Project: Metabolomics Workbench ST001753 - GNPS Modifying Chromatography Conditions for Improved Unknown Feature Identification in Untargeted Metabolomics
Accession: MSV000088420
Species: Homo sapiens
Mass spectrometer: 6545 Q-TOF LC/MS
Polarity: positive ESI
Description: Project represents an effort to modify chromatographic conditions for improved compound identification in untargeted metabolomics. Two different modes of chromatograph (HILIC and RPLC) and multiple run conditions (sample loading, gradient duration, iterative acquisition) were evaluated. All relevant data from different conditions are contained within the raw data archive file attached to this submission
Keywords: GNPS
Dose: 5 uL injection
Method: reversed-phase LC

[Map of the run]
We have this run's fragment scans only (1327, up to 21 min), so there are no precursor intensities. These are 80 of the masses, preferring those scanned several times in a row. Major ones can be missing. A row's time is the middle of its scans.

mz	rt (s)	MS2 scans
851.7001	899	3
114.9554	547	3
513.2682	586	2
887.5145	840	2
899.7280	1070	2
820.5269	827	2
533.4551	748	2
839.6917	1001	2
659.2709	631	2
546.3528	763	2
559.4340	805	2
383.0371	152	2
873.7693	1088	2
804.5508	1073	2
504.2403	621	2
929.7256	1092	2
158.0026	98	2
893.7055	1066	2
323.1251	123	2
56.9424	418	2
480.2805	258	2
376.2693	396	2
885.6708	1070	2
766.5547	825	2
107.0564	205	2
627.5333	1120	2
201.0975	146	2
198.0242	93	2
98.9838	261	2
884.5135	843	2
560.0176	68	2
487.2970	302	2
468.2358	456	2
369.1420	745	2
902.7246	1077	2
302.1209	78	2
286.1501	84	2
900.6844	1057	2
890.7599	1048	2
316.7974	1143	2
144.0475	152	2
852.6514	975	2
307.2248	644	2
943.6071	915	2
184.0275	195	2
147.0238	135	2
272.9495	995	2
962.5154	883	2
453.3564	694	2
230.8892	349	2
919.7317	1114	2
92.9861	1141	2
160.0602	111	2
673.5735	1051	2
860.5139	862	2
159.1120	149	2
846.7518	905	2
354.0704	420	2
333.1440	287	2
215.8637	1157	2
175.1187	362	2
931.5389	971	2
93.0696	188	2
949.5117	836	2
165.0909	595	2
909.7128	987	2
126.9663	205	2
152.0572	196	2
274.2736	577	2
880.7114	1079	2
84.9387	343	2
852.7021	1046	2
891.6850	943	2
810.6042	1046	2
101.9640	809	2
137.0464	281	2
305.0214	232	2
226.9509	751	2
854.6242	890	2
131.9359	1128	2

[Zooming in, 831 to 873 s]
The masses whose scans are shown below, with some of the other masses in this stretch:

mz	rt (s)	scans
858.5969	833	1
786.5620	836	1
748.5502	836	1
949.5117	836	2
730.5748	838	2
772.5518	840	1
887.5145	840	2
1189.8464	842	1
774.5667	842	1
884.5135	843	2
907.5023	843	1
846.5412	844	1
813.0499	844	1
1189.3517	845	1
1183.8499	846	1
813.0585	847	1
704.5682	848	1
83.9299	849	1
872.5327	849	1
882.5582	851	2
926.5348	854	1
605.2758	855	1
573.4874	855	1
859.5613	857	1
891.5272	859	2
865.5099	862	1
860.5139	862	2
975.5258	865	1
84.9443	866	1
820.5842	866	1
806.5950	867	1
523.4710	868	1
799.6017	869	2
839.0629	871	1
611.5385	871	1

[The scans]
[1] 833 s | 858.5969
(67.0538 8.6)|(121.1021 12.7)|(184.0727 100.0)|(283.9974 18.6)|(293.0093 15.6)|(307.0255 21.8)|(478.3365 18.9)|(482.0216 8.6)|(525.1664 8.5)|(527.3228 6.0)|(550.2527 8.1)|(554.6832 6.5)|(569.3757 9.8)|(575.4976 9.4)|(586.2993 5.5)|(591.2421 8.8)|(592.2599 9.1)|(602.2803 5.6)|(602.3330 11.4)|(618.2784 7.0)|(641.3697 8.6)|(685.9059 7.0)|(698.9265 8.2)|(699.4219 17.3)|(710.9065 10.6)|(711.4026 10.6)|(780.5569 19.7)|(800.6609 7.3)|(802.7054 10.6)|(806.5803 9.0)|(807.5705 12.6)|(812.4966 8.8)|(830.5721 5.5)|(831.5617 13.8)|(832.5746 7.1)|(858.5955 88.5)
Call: Level 3: PC 42:8 | C50H84NO8P | [M+H]+.
Peak assignments: 858.5955 = C50H85NO8P+ precursor | 830.5721 = C48H81NO8P+ | 780.5569 = C44H79NO8P+ | 699.4219 = C40H62NO7P+• | 602.3330 = C34H51O7P+• | 569.3757 = C35H54O4P+ | 550.2527 = C28H41NO8P+ | 184.0727 = C5H15NO4P+ | 121.1021 = C9H13+ | 67.0538 = C5H7+

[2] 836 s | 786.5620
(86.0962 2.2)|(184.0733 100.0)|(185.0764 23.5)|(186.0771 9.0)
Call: Best ion formula, uncertain: C43H81NO9P+.
Peak assignments: 184.0733 = C5H15NO4P+

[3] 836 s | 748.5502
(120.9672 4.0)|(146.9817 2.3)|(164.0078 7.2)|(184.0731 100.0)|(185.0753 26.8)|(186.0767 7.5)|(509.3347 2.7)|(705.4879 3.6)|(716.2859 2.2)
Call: Probably PC 32:1;O, C40H78NO9P, as [M+H]+.
Peak assignments: 184.0731 = C5H15NO4P+ | 120.9672 = C2H2O4P+

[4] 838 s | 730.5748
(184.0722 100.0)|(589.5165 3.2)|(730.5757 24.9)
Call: Best ion formula, uncertain: C41H81NO7P+.
Peak assignments: 730.5757 = C41H81NO7P+ precursor | 184.0722 = C5H15NO4P+

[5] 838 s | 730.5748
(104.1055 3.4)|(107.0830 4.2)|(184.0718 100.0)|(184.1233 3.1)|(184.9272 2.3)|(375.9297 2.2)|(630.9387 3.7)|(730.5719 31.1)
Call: Best ion formula, uncertain: C41H81NO7P+. A better scan would help confirm this.
Peak assignments: 730.5719 = C41H81NO7P+ precursor | 184.0718 = C5H15NO4P+

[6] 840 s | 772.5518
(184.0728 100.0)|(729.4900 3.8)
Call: A weak lead: PC 34:3;O, C42H78NO9P, [M+H]+.
Peak assignments: 184.0728 = C5H15NO4P+

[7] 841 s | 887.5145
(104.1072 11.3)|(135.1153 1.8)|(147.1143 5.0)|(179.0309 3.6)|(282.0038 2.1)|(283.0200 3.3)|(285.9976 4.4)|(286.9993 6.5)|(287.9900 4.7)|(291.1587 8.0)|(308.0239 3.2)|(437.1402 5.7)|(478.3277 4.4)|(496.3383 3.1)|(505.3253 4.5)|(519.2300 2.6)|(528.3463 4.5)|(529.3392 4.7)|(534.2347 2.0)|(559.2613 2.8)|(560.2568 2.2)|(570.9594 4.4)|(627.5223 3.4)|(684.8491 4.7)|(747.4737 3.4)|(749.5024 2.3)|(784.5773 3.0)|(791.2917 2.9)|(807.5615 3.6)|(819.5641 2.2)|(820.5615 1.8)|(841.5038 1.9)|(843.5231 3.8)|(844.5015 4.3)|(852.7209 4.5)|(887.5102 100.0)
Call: Mass differences fit CO2 to 843.5231, CH2O2 to 841.5038. Low-mass fragments fit 104.1072 C5H14NO+. Often a marker: 104.1072 (choline); isomers are possible.

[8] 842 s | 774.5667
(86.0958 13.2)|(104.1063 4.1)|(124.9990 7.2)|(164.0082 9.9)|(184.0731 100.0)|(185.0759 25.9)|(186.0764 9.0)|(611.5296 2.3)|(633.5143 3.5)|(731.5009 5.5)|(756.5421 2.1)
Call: C42H81NO9P+; most likely C42H80NO9P as [M+H]+. No structure assigned. Class: Glycerophospholipids.
Peak assignments: 184.0731 = C5H15NO4P+ | 124.9990 = C2H6O4P+ | 104.1063 = C5H14NO+ | 86.0958 = C5H12N+

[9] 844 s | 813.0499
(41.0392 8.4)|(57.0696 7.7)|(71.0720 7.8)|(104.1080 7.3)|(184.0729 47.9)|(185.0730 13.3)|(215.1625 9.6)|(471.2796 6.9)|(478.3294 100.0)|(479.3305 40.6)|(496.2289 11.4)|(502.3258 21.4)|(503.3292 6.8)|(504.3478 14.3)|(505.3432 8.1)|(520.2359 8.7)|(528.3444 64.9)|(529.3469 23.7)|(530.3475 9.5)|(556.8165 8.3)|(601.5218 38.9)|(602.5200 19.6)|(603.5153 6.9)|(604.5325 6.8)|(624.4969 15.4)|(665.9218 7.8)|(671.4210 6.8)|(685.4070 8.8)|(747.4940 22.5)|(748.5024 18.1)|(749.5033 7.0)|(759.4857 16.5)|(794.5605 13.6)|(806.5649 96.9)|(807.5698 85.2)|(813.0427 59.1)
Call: Low-mass fragments fit 104.1080 C5H14NO+, 57.0696 C4H9+, 41.0392 C3H5+.

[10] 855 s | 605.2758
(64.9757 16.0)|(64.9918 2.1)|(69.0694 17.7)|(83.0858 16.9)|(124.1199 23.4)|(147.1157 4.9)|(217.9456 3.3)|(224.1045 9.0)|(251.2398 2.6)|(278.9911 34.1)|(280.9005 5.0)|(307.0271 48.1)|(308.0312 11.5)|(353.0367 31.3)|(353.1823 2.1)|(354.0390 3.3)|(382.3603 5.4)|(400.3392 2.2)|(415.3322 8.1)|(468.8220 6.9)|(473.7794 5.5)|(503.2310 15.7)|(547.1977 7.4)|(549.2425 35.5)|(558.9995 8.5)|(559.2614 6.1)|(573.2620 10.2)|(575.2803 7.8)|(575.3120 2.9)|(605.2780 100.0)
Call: Low-mass fragments fit 83.0858 C6H11+, 69.0694 C5H9+.

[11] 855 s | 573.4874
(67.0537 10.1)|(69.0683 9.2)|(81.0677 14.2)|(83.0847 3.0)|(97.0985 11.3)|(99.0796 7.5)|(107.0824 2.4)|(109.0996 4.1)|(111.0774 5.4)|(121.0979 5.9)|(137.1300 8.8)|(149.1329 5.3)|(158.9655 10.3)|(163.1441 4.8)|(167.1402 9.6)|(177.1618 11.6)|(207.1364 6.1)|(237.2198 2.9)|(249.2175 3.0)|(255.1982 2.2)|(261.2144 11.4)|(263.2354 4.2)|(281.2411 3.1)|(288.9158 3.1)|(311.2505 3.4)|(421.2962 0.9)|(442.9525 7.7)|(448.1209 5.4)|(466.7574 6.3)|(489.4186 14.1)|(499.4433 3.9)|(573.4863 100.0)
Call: Low-mass fragments fit 149.1329 C11H17+, 83.0847 C6H11+, 67.0537 C5H7+.

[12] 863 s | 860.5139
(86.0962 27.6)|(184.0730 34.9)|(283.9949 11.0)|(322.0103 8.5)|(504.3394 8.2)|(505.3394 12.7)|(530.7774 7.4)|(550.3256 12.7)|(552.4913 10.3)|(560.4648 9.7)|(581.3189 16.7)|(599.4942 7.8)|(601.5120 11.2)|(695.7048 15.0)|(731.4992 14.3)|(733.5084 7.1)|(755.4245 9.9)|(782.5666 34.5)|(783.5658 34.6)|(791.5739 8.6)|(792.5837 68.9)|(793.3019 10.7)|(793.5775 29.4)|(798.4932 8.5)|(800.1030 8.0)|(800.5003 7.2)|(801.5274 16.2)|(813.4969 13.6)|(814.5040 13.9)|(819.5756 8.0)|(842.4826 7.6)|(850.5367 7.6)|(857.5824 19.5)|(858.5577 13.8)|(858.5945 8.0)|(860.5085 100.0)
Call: Mass differences fit CH2O2 to 814.5040. Low-mass fragments fit 86.0962 C5H12N+.

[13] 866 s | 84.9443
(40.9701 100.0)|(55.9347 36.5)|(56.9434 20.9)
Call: Likely inorganic or metal-containing ion.

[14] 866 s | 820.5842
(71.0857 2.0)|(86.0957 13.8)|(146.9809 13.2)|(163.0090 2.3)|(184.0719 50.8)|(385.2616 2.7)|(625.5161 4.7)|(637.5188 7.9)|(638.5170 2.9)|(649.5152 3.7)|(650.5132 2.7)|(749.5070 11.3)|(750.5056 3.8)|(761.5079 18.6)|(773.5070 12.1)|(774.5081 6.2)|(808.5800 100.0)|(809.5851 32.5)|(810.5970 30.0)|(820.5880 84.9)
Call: Best ion formula, uncertain: C47H83NO8P+.
Peak assignments: 820.5880 = C47H83NO8P+ precursor | 761.5079 = C44H74O8P+ | 749.5070 = C43H74O8P+ | 184.0719 = C5H15NO4P+ | 86.0957 = C5H12N+

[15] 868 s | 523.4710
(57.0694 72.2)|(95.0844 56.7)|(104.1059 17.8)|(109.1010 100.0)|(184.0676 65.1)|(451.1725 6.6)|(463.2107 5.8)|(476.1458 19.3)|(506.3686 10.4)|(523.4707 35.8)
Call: Best ion formula, uncertain: C33H63O4+.
Peak assignments: 523.4707 = C33H63O4+ precursor | 109.1010 = C8H13+ | 95.0844 = C7H11+ | 57.0694 = C4H9+

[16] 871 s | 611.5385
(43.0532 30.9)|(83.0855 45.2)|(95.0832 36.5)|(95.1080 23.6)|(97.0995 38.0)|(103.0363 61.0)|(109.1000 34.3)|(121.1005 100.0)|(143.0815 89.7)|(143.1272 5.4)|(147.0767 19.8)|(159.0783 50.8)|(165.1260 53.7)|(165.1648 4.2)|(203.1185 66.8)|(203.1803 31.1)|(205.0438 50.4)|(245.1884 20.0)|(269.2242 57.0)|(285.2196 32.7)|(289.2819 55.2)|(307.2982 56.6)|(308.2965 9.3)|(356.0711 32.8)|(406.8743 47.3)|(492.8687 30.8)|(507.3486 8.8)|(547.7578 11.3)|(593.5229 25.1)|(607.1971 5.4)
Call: Low-mass fragments fit 121.1005 C9H13+, 83.0855 C6H11+, 43.0532 C3H7+.

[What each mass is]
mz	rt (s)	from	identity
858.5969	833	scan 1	PC 42:8, C50H84NO8P [M+H]+
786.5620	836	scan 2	tentatively C43H81NO9P+
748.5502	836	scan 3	likely PC 32:1;O, C40H78NO9P [M+H]+
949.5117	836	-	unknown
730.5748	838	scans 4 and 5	tentatively C41H81NO7P+
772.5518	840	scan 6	tentatively PC 34:3;O, C42H78NO9P [M+H]+
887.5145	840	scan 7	unknown
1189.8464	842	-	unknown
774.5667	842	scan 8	probably C42H80NO9P [M+H]+
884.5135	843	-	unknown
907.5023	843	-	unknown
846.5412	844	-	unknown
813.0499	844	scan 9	unknown
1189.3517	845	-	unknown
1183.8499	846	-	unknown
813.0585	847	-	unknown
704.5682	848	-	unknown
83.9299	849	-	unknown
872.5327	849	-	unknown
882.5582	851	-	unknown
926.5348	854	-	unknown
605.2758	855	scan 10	unknown
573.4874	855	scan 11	unknown
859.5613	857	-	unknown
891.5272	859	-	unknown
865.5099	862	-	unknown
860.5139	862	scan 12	unknown
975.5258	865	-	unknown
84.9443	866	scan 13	probably an inorganic or metal-containing ion
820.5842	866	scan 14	tentatively C47H83NO8P+
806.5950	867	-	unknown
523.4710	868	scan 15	tentatively C33H63O4+
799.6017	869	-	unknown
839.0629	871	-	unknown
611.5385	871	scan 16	unknown